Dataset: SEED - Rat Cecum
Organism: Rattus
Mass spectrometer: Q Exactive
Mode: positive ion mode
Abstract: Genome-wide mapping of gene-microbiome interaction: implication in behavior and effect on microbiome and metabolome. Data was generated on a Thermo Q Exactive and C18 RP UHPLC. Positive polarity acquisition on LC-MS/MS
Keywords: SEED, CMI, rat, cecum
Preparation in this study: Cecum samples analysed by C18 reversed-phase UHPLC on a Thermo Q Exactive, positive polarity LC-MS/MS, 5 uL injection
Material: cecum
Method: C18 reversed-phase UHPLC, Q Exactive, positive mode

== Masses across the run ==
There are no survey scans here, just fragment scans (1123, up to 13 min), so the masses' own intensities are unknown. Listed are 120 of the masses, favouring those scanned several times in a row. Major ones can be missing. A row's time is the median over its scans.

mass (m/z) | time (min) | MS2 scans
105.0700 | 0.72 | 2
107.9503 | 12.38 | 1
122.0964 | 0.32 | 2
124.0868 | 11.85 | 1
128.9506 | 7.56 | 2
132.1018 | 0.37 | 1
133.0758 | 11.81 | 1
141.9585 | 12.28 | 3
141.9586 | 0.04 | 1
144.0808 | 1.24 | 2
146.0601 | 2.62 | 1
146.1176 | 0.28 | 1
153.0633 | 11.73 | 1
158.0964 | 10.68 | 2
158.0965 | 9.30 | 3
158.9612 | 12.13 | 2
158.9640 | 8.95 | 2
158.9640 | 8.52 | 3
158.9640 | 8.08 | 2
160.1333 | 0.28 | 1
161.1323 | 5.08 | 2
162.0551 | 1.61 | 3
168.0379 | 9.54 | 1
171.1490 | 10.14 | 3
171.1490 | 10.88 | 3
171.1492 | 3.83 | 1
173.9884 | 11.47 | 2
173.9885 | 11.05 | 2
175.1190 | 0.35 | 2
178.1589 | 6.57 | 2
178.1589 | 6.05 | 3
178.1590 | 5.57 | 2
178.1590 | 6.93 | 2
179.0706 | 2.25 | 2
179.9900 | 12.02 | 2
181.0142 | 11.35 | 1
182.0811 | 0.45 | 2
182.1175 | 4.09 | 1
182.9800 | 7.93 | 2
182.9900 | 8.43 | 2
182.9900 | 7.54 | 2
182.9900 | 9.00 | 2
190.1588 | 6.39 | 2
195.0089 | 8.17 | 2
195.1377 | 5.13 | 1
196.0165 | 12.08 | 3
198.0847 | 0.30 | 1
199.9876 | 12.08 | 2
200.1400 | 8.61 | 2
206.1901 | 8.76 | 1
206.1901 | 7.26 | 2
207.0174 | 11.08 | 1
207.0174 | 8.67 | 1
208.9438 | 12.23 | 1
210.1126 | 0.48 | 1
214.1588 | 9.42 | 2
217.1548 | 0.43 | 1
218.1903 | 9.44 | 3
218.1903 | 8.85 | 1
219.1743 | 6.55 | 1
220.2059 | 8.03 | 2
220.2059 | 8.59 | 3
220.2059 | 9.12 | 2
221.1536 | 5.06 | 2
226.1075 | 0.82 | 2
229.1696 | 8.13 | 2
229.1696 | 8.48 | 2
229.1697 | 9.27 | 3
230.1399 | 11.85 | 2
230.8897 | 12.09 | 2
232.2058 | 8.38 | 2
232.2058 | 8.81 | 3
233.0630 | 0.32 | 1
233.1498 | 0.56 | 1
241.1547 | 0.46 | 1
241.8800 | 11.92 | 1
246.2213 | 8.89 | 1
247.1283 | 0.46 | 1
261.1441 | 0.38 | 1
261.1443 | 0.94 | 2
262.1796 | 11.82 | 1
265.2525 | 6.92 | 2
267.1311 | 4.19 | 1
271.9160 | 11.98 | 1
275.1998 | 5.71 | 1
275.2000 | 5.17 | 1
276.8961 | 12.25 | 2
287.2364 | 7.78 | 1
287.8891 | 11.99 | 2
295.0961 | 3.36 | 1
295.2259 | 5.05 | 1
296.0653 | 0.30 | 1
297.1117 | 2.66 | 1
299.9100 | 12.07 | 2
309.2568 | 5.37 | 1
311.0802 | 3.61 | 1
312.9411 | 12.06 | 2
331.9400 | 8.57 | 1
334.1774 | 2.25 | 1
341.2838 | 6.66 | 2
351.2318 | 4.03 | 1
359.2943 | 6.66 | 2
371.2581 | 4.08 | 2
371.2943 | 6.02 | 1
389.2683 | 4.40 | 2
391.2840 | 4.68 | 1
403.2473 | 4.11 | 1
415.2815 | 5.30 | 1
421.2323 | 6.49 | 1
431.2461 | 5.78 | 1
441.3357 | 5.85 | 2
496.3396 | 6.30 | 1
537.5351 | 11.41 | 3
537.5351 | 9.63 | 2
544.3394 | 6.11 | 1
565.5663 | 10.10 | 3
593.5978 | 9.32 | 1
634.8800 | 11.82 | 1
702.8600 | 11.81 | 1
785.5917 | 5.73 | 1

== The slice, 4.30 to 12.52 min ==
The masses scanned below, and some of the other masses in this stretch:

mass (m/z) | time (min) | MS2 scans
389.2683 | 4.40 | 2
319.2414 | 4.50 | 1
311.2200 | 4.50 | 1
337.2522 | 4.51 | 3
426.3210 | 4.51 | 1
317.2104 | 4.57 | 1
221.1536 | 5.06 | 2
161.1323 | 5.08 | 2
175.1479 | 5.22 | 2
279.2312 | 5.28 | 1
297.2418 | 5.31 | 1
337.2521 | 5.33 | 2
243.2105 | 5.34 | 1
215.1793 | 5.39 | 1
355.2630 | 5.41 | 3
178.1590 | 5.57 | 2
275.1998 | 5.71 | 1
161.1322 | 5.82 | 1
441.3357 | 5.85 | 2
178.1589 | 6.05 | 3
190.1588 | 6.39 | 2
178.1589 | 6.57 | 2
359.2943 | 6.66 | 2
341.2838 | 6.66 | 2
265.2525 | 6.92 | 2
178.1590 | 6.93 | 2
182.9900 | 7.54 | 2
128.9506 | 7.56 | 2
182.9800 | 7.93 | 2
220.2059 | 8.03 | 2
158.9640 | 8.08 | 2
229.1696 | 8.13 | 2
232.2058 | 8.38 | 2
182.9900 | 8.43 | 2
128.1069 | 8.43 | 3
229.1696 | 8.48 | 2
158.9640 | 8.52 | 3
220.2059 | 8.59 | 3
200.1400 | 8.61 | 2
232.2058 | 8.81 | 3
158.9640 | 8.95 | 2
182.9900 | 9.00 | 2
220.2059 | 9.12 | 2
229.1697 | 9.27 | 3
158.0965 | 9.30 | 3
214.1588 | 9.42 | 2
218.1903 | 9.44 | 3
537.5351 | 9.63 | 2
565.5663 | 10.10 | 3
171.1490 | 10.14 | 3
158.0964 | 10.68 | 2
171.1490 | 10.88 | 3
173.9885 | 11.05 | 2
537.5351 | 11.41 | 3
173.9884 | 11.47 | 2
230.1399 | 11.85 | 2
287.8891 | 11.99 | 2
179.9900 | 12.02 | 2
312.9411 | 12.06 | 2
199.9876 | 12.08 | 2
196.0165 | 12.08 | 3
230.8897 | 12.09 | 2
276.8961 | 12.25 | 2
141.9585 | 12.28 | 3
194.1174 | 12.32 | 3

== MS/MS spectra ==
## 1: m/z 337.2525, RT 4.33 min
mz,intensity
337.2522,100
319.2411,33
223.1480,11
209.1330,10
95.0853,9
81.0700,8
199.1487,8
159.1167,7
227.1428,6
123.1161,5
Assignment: Best ion formula, uncertain: C24H33O+.
Assigned peaks: m/z 81.0700 C6H9+ | m/z 95.0853 C7H11+ | m/z 123.1161 C9H15+ | m/z 159.1167 C12H15+ loss of C12H18O | m/z 199.1487 C15H19+ loss of C9H14O | m/z 209.1330 C16H17+ loss of C8H16O | m/z 223.1480 C17H19+ loss of C7H14O | m/z 227.1428 C16H19O+ loss of C8H14 | m/z 319.2411 C24H31+ loss of H2O | m/z 337.2522 precursor

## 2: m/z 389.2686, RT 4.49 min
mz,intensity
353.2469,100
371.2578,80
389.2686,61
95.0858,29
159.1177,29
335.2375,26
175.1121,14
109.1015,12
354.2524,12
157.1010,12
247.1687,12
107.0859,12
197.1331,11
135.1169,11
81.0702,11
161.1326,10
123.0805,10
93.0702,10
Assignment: Composition C24H37O4+; not identified further. Likely class: Steroids and steroid derivatives.
Assigned peaks: m/z 81.0702 C6H9+ | m/z 93.0702 C7H9+ | m/z 95.0858 C7H11+ | m/z 107.0859 C8H11+ | m/z 109.1015 C8H13+ | m/z 123.0805 C8H11O+ | m/z 135.1169 C10H15+ | m/z 157.1010 C12H13+ | m/z 159.1177 C12H15+ | m/z 161.1326 C12H17+ | m/z 175.1121 C12H15O+ | m/z 197.1331 C15H17+ loss of C9H20O4 | m/z 247.1687 C16H23O2+ loss of C8H14O2 | m/z 335.2375 C24H31O+ loss of 3 H2O | m/z 353.2469 C24H33O2+ loss of 2 H2O | m/z 371.2578 C24H35O3+ loss of H2O | m/z 389.2686 precursor

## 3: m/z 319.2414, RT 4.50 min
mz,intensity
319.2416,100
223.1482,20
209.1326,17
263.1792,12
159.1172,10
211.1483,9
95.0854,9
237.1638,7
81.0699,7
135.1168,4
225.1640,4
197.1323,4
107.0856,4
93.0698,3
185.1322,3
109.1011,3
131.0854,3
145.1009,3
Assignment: Best ion formula, uncertain: C24H31+. This scan alone may not settle the call.
Assigned peaks: m/z 81.0699 C6H9+ | m/z 93.0698 C7H9+ | m/z 95.0854 C7H11+ | m/z 107.0856 C8H11+ | m/z 109.1011 C8H13+ | m/z 131.0854 C10H11+ loss of C14H20 | m/z 135.1168 C10H15+ loss of C14H16 | m/z 145.1009 C11H13+ loss of C13H18 | m/z 159.1172 C12H15+ loss of C12H16 | m/z 185.1322 C14H17+ loss of C10H14 | m/z 197.1323 C15H17+ loss of C9H14 | m/z 209.1326 C16H17+ loss of C8H14 | m/z 211.1483 C16H19+ loss of C8H12 | m/z 223.1482 C17H19+ loss of C7H12 | m/z 225.1640 C17H21+ loss of C7H10 | m/z 237.1638 C18H21+ loss of C6H10 | m/z 263.1792 C20H23+ loss of C4H8 | m/z 319.2416 precursor

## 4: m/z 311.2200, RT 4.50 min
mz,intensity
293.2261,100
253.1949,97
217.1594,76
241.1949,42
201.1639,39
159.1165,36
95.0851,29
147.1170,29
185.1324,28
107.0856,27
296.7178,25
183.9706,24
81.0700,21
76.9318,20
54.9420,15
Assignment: Best ion formula, uncertain: C21H28NO+. What was isolated is the M+1 isotope of that ion.

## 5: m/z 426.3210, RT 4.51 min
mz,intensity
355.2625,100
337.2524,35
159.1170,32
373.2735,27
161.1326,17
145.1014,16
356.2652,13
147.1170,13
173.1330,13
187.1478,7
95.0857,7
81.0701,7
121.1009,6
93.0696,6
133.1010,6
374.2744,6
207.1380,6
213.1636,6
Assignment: Likely Muricholic acid, CC(CCC(=O)O)C1CCC2C3C(O)C(O)C4CC(O)CCC4(C)C3CCC12C (C24H40O5, [M+NH4]+). Likely class: Steroids and steroid derivatives.
Possible structures for C24H40O5 [M+NH4]+ (probability): 0.73 Muricholic acid, CC(CCC(=O)O)C1CCC2C3C(O)C(O)C4CC(O)CCC4(C)C3CCC12C | 0.05 CC(CCC(=O)O)C1CCC2C3C(O)CC4CC(O)CCC4(C)C3C(O)CC12C | 0.22 something else
Assigned peaks: m/z 81.0701 C6H9+ | m/z 93.0696 C7H9+ | m/z 95.0857 C7H11+ | m/z 121.1009 C9H13+ | m/z 133.1010 C10H13+ | m/z 145.1014 C11H13+ | m/z 147.1170 C11H15+ | m/z 159.1170 C12H15+ | m/z 161.1326 C12H17+ | m/z 173.1330 C13H17+ | m/z 187.1478 C14H19+ | m/z 207.1380 C13H19O2+ | m/z 213.1636 C16H21+ | m/z 337.2524 C24H33O+ | m/z 355.2625 C24H35O2+ | m/z 373.2735 C24H37O3+ loss of 2 H2O + NH3

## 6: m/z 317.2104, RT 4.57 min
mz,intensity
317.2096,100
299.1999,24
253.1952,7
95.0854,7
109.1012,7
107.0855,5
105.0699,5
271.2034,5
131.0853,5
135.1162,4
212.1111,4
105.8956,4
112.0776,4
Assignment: Composition C20H29O3+; not identified further.
Assigned peaks: m/z 95.0854 C7H11+ | m/z 105.0699 C8H9+ | m/z 107.0855 C8H11+ | m/z 109.1012 C8H13+ | m/z 131.0853 C10H11+ loss of C10H18O3 | m/z 135.1162 C10H15+ loss of C10H14O3 | m/z 253.1952 C19H25+ loss of CH2O2 + H2O | m/z 299.1999 C20H27O2+ loss of H2O | m/z 317.2096 precursor

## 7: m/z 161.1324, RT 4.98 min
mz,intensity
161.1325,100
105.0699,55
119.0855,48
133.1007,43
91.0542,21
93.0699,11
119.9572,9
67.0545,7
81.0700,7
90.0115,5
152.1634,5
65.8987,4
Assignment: Composition C12H17+; not identified further.
Assigned peaks: m/z 67.0545 C5H7+ loss of C7H10 | m/z 81.0700 C6H9+ loss of C6H8 | m/z 91.0542 C7H7+ loss of C5H10 | m/z 93.0699 C7H9+ loss of C5H8 | m/z 105.0699 C8H9+ loss of C4H8 | m/z 119.0855 C9H11+ loss of C3H6 | m/z 133.1007 C10H13+ loss of C2H4 | m/z 161.1325 precursor

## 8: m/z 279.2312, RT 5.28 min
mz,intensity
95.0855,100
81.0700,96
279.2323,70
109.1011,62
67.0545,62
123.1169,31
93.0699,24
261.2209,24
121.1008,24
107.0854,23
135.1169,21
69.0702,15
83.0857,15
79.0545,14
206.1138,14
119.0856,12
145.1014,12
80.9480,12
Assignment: Composition C18H31O2+; not identified further. Likely class: Fatty Acyls.
Assigned peaks: m/z 67.0545 C5H7+ | m/z 69.0702 C5H9+ | m/z 79.0545 C6H7+ | m/z 81.0700 C6H9+ loss of C12H22O2 | m/z 83.0857 C6H11+ loss of C12H20O2 | m/z 93.0699 C7H9+ loss of C11H22O2 | m/z 95.0855 C7H11+ loss of C11H20O2 | m/z 107.0854 C8H11+ loss of C10H20O2 | m/z 109.1011 C8H13+ loss of C10H18O2 | m/z 119.0856 C9H11+ loss of C9H20O2 | m/z 121.1008 C9H13+ loss of C9H18O2 | m/z 123.1169 C9H15+ loss of C9H16O2 | m/z 135.1169 C10H15+ loss of C8H16O2 | m/z 145.1014 C11H13+ | m/z 261.2209 C18H29O+ loss of H2O | m/z 279.2323 precursor

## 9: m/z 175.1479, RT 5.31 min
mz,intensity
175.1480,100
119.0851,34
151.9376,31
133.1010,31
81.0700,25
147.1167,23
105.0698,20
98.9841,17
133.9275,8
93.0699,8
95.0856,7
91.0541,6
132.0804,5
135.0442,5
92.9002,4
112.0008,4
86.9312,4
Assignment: Composition C13H19+; not identified further.
Assigned peaks: m/z 81.0700 C6H9+ loss of C7H10 | m/z 91.0541 C7H7+ loss of C6H12 | m/z 93.0699 C7H9+ loss of C6H10 | m/z 95.0856 C7H11+ loss of C6H8 | m/z 105.0698 C8H9+ loss of C5H10 | m/z 119.0851 C9H11+ loss of C4H8 | m/z 133.1010 C10H13+ loss of C3H6 | m/z 147.1167 C11H15+ loss of C2H4 | m/z 175.1480 precursor

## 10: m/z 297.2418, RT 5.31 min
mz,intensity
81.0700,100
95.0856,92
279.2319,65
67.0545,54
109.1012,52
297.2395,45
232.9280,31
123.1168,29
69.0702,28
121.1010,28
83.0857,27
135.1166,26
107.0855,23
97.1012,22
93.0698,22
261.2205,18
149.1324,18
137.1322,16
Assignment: Tentatively the lipid FA 18:1;O2 (C18H34O4, [M+H-H2O]+).
Assigned peaks: m/z 67.0545 C5H7+ | m/z 69.0702 C5H9+ | m/z 81.0700 C6H9+ | m/z 83.0857 C6H11+ | m/z 93.0698 C7H9+ | m/z 95.0856 C7H11+ | m/z 97.1012 C7H13+ | m/z 107.0855 C8H11+ loss of C10H22O3 | m/z 109.1012 C8H13+ loss of C10H20O3 | m/z 121.1010 C9H13+ loss of C9H20O3 | m/z 123.1168 C9H15+ loss of C9H18O3 | m/z 135.1166 C10H15+ loss of C8H18O3 | m/z 137.1322 C10H17+ loss of C8H16O3 | m/z 149.1324 C11H17+ loss of C7H16O3 | m/z 261.2205 C18H29O+ loss of 2 H2O | m/z 279.2319 C18H31O2+ loss of H2O | m/z 297.2395 precursor

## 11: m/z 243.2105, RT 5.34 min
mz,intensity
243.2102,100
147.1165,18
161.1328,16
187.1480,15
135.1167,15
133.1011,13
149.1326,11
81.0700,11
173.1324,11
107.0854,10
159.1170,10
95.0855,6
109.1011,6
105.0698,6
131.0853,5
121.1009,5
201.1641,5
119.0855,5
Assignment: Composition C18H27+; not identified further.
Assigned peaks: m/z 81.0700 C6H9+ loss of C12H18 | m/z 95.0855 C7H11+ loss of C11H16 | m/z 105.0698 C8H9+ loss of C10H18 | m/z 107.0854 C8H11+ loss of C10H16 | m/z 109.1011 C8H13+ loss of C10H14 | m/z 119.0855 C9H11+ loss of C9H16 | m/z 121.1009 C9H13+ loss of C9H14 | m/z 131.0853 C10H11+ loss of C8H16 | m/z 133.1011 C10H13+ loss of C8H14 | m/z 135.1167 C10H15+ loss of C8H12 | m/z 147.1165 C11H15+ loss of C7H12 | m/z 149.1326 C11H17+ loss of C7H10 | m/z 159.1170 C12H15+ loss of C6H12 | m/z 161.1328 C12H17+ loss of C6H10 | m/z 173.1324 C13H17+ loss of C5H10 | m/z 187.1480 C14H19+ loss of C4H8 | m/z 201.1641 C15H21+ loss of C3H6 | m/z 243.2102 precursor

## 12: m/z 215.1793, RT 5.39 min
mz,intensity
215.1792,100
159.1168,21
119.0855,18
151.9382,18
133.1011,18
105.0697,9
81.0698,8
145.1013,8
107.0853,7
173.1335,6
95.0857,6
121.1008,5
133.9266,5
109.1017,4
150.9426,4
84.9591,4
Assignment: Composition C16H23+; not identified further.
Assigned peaks: m/z 81.0698 C6H9+ loss of C10H14 | m/z 95.0857 C7H11+ loss of C9H12 | m/z 105.0697 C8H9+ loss of C8H14 | m/z 107.0853 C8H11+ loss of C8H12 | m/z 109.1017 C8H13+ loss of C8H10 | m/z 119.0855 C9H11+ loss of C7H12 | m/z 121.1008 C9H13+ loss of C7H10 | m/z 133.1011 C10H13+ loss of C6H10 | m/z 145.1013 C11H13+ loss of C5H10 | m/z 159.1168 C12H15+ loss of C4H8 | m/z 215.1792 precursor

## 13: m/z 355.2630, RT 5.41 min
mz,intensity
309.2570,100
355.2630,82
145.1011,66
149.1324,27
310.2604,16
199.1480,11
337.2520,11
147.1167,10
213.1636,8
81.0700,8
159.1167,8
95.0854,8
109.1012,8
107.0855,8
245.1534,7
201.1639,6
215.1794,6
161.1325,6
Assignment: Composition C24H35O2+; not identified further. Likely class: Steroids and steroid derivatives.
Assigned peaks: m/z 81.0700 C6H9+ | m/z 95.0854 C7H11+ | m/z 107.0855 C8H11+ | m/z 109.1012 C8H13+ | m/z 145.1011 C11H13+ | m/z 147.1167 C11H15+ | m/z 149.1324 C11H17+ | m/z 159.1167 C12H15+ loss of C12H20O2 | m/z 161.1325 C12H17+ loss of C12H18O2 | m/z 199.1480 C15H19+ loss of C9H16O2 | m/z 201.1639 C15H21+ loss of C9H14O2 | m/z 213.1636 C16H21+ loss of C8H14O2 | m/z 215.1794 C16H23+ loss of C8H12O2 | m/z 245.1534 C16H21O2+ loss of C8H14 | m/z 309.2570 C23H33+ loss of CH2O2 | m/z 337.2520 C24H33O+ loss of H2O | m/z 355.2630 precursor

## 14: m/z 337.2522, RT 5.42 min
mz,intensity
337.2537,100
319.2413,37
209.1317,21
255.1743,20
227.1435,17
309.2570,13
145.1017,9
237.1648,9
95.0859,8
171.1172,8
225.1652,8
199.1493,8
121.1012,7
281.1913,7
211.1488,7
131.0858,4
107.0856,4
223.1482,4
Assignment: Composition C24H33O+; not identified further.
Assigned peaks: m/z 95.0859 C7H11+ | m/z 107.0856 C8H11+ | m/z 121.1012 C9H13+ | m/z 131.0858 C10H11+ | m/z 145.1017 C11H13+ loss of C13H20O | m/z 171.1172 C13H15+ loss of C11H18O | m/z 209.1317 C16H17+ loss of C8H16O | m/z 211.1488 C16H19+ loss of C8H14O | m/z 223.1482 C17H19+ loss of C7H14O | m/z 227.1435 C16H19O+ loss of C8H14 | m/z 255.1743 C18H23O+ loss of C6H10 | m/z 309.2570 C23H33+ loss of CO | m/z 319.2413 C24H31+ loss of H2O | m/z 337.2537 precursor

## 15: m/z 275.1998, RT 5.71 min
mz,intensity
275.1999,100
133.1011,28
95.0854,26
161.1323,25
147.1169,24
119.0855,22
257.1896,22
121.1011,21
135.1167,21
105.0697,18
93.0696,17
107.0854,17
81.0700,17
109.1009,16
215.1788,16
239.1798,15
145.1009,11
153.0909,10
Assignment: Composition C18H27O2+; not identified further. Likely class: Fatty Acyls.
Assigned peaks: m/z 81.0700 C6H9+ loss of C12H18O2 | m/z 93.0696 C7H9+ loss of C11H18O2 | m/z 95.0854 C7H11+ loss of C11H16O2 | m/z 105.0697 C8H9+ loss of C10H18O2 | m/z 107.0854 C8H11+ loss of C10H16O2 | m/z 109.1009 C8H13+ loss of C10H14O2 | m/z 119.0855 C9H11+ loss of C9H16O2 | m/z 121.1011 C9H13+ loss of C9H14O2 | m/z 133.1011 C10H13+ loss of C8H14O2 | m/z 135.1167 C10H15+ loss of C8H12O2 | m/z 145.1009 C11H13+ loss of C7H14O2 | m/z 147.1169 C11H15+ loss of C7H12O2 | m/z 153.0909 C9H13O2+ loss of C9H14 | m/z 161.1323 C12H17+ loss of C6H10O2 | m/z 215.1788 C16H23+ loss of C2H4O2 | m/z 239.1798 C18H23+ loss of 2 H2O | m/z 257.1896 C18H25O+ loss of H2O | m/z 275.1999 precursor

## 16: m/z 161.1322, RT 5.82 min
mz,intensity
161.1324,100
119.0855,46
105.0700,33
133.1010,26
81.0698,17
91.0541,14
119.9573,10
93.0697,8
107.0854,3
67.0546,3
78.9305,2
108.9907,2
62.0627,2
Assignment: Composition C12H17+; not identified further. May be an in-source fragment.
Assigned peaks: m/z 67.0546 C5H7+ loss of C7H10 | m/z 81.0698 C6H9+ loss of C6H8 | m/z 91.0541 C7H7+ loss of C5H10 | m/z 93.0697 C7H9+ loss of C5H8 | m/z 105.0700 C8H9+ loss of C4H8 | m/z 107.0854 C8H11+ loss of C4H6 | m/z 119.0855 C9H11+ loss of C3H6 | m/z 133.1010 C10H13+ loss of C2H4 | m/z 161.1324 precursor

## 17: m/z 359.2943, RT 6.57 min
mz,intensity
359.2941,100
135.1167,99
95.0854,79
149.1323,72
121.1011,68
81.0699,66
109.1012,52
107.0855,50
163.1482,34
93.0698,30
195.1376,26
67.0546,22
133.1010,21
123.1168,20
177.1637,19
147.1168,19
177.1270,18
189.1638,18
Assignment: Level 2: Lithocholic acid | C24H40O3 | [M+H-H2O]+ | CC(CCC(=O)O)C1CCC2C3CCC4CC(O)CCC4(C)C3CCC12C. Compound class: Steroids and steroid derivatives.
Assigned peaks: m/z 67.0546 C5H7+ | m/z 81.0699 C6H9+ | m/z 93.0698 C7H9+ | m/z 95.0854 C7H11+ | m/z 107.0855 C8H11+ | m/z 109.1012 C8H13+ | m/z 121.1011 C9H13+ | m/z 123.1168 C9H15+ | m/z 133.1010 C10H13+ | m/z 135.1167 C10H15+ | m/z 147.1168 C11H15+ | m/z 149.1323 C11H17+ | m/z 163.1482 C12H19+ loss of C12H20O2 | m/z 177.1270 C12H17O+ loss of C12H22O | m/z 177.1637 C13H21+ loss of C11H18O2 | m/z 189.1638 C14H21+ loss of C10H18O2 | m/z 195.1376 C12H19O2+ loss of C12H20 | m/z 359.2941 precursor

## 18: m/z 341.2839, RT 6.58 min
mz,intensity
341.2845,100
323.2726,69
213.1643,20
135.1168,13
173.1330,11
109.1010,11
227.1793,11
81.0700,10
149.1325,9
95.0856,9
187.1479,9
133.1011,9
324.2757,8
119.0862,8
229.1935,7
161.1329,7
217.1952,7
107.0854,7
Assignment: Comes out with scan 17, and together they fit one molecule, C24H40O3, as [M+H-H2O]+ there and [M+H-2H2O]+ here. That would make the ion C24H37O+.
Assigned peaks: m/z 81.0700 C6H9+ | m/z 95.0856 C7H11+ | m/z 107.0854 C8H11+ | m/z 109.1010 C8H13+ | m/z 119.0862 C9H11+ | m/z 133.1011 C10H13+ | m/z 135.1168 C10H15+ | m/z 149.1325 C11H17+ loss of C13H20O | m/z 161.1329 C12H17+ loss of C12H20O | m/z 173.1330 C13H17+ loss of C11H20O | m/z 187.1479 C14H19+ loss of C10H18O | m/z 213.1643 C16H21+ loss of C8H16O | m/z 217.1952 C16H25+ loss of C8H12O | m/z 227.1793 C17H23+ loss of C7H14O | m/z 323.2726 C24H35+ loss of H2O | m/z 341.2845 precursor

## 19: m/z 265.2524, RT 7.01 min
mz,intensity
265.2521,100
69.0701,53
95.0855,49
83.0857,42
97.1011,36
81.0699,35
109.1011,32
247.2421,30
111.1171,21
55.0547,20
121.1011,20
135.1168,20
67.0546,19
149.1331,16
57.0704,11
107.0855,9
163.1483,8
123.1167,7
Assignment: C18H34O2, seen as [M+H-H2O]+: FA 18:1. The chain is known only by its carbons and double bonds.
Assigned peaks: m/z 55.0547 C4H7+ | m/z 57.0704 C4H9+ | m/z 67.0546 C5H7+ loss of C13H26O | m/z 69.0701 C5H9+ loss of C13H24O | m/z 81.0699 C6H9+ loss of C12H24O | m/z 83.0857 C6H11+ loss of C12H22O | m/z 95.0855 C7H11+ loss of C11H22O | m/z 97.1011 C7H13+ loss of C11H20O | m/z 107.0855 C8H11+ loss of C10H22O | m/z 109.1011 C8H13+ loss of C10H20O | m/z 111.1171 C8H15+ loss of C10H18O | m/z 121.1011 C9H13+ loss of C9H20O | m/z 123.1167 C9H15+ loss of C9H18O | m/z 135.1168 C10H15+ loss of C8H18O | m/z 149.1331 C11H17+ loss of C7H16O | m/z 163.1483 C12H19+ loss of C6H14O | m/z 247.2421 C18H31+ loss of H2O | m/z 265.2521 precursor

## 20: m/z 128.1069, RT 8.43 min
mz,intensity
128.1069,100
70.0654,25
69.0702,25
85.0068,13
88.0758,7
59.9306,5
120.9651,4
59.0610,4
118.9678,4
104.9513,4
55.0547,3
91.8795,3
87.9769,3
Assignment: Composition C7H14NO+; not identified further.
Possible structures for C7H13NO [M+H]+ (probability): 0.13 1-acetylpiperidine, CC(=O)N1CCCCC1 | 0.87 something else
Assigned peaks: m/z 55.0547 C4H7+ loss of C3H7NO | m/z 69.0702 C5H9+ loss of C2H5NO | m/z 70.0654 C4H8N+ loss of C3H6O | m/z 88.0758 C4H10NO+ loss of C3H4 | m/z 128.1069 precursor

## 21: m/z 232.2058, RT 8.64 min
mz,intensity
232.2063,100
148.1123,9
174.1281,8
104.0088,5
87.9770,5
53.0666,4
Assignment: Composition C16H26N+; not identified further.
Assigned peaks: m/z 148.1123 C10H14N+ loss of C6H12 | m/z 174.1281 C12H16N+ loss of C4H10 | m/z 232.2063 precursor

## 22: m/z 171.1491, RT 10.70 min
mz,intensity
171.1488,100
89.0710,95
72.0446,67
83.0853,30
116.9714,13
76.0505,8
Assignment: Likely formula C9H18N2O ([M+H]+, ion C9H19N2O+).
Possible structures for C9H18N2O [M+H]+ (probability): 0.24 3-Cyclohexyl-1,1-dimethylurea, CN(C)C(=O)NC1CCCCC1 | 0.03 3-(cyclohexylamino)propanamide, NC(=O)CCNC1CCCCC1 | 0.73 something else
Assigned peaks: m/z 72.0446 C3H6NO+ loss of C6H13N | m/z 83.0853 C6H11+ loss of C3H8N2O | m/z 89.0710 C3H9N2O+ loss of C6H10 | m/z 171.1488 precursor

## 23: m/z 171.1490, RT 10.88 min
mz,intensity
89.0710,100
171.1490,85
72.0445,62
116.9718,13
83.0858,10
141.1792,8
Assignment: Likely formula C9H18N2O ([M+H]+, ion C9H19N2O+).
Possible structures for C9H18N2O [M+H]+ (probability): 0.35 3-Cyclohexyl-1,1-dimethylurea, CN(C)C(=O)NC1CCCCC1 | 0.65 something else
Assigned peaks: m/z 72.0445 C3H6NO+ loss of C6H13N | m/z 83.0858 C6H11+ loss of C3H8N2O | m/z 89.0710 C3H9N2O+ loss of C6H10 | m/z 171.1490 precursor

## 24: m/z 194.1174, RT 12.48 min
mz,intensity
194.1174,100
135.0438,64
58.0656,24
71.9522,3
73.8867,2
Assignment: Likely formula C11H15NO2 ([M+H]+, ion C11H16NO2+).
Possible structures for C11H15NO2 [M+H]+ (probability): 0.22 1,3-Benzodioxolylbutanamine, CCC(N)Cc1ccc2c(c1)OCO2 | 0.06 3-[[ethyl(methyl)amino]methyl]benzoic acid, CCN(C)Cc1cccc(C(=O)O)c1 | 0.72 something else
Assigned peaks: m/z 58.0656 C3H8N+ loss of C8H8O2 | m/z 135.0438 C8H7O2+ loss of C3H9N | m/z 194.1174 precursor

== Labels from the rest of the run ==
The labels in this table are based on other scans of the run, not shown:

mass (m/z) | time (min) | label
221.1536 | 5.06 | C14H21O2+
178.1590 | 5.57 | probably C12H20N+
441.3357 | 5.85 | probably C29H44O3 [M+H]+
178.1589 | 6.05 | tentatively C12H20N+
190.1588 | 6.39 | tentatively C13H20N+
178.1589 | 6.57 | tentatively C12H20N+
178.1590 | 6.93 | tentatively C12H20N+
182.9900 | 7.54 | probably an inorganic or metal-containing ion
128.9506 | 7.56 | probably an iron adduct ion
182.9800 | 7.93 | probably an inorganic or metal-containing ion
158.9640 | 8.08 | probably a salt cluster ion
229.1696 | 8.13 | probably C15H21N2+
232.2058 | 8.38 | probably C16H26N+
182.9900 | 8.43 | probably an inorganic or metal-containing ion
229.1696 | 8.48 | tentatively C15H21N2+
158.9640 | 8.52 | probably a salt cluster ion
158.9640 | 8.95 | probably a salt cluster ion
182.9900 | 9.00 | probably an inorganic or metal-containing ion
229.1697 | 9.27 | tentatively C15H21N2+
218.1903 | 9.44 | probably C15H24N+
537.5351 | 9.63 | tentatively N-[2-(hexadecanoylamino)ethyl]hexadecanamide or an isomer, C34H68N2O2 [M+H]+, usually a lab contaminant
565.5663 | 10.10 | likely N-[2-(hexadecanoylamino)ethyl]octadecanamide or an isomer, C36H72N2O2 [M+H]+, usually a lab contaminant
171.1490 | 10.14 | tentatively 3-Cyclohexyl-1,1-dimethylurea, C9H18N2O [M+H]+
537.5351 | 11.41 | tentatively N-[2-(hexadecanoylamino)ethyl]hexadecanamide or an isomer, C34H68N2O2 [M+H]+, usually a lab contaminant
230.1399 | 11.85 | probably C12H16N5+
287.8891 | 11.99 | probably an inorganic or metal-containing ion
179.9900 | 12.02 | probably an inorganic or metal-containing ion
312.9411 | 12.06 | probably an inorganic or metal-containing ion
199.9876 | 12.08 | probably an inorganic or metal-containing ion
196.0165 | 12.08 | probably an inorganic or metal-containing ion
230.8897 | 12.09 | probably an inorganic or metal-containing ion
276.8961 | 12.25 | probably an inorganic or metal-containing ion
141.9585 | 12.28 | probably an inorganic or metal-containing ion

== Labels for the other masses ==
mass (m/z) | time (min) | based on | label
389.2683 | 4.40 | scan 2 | C24H37O4+
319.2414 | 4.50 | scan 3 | tentatively C24H31+
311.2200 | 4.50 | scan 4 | perhaps an isotope peak of C21H28NO+
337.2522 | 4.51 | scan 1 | tentatively C24H33O+
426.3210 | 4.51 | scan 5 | likely Muricholic acid, C24H40O5 [M+NH4]+
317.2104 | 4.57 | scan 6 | C20H29O3+
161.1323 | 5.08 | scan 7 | C12H17+
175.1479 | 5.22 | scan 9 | C13H19+
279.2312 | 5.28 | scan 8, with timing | probably [M+H-2H2O]+ of the molecule that gives 297.2418 (tentatively FA 18:1;O2)
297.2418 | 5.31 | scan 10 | tentatively FA 18:1;O2, C18H34O4 [M+H-H2O]+
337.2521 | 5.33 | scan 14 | C24H33O+
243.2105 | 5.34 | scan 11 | C18H27+
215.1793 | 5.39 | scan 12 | C16H23+
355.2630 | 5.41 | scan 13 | C24H35O2+
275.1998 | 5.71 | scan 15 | C18H27O2+
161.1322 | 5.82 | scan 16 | C12H17+
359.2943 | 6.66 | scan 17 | putatively Lithocholic acid, C24H40O3 [M+H-H2O]+
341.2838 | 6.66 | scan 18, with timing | probably [M+H-2H2O]+ of the molecule that gives 359.2943 (putatively Lithocholic acid)
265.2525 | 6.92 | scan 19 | putatively FA 18:1, C18H34O2 [M+H-H2O]+
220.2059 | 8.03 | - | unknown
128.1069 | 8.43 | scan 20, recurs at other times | C7H14NO+ (perhaps background, or a peak's tail)
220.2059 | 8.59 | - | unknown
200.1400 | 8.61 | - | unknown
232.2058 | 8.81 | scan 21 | C16H26N+
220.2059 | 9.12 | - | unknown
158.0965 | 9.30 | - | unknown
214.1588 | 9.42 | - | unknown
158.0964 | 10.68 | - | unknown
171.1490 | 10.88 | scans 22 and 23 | probably C9H18N2O [M+H]+
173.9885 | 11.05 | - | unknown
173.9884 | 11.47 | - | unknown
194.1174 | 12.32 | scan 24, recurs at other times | probably C11H15NO2 [M+H]+ (perhaps background, or a peak's tail)

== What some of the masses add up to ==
- At 5.31 min, 2 masses probably come from one molecule, tentatively FA 18:1;O2 (C18H34O4): 297.2418 [M+H-H2O]+ and 279.2312 [M+H-2H2O]+.
- At 6.66 min, 2 masses probably come from one molecule, putatively Lithocholic acid (C24H40O3): 359.2943 [M+H-H2O]+ and 341.2838 [M+H-2H2O]+.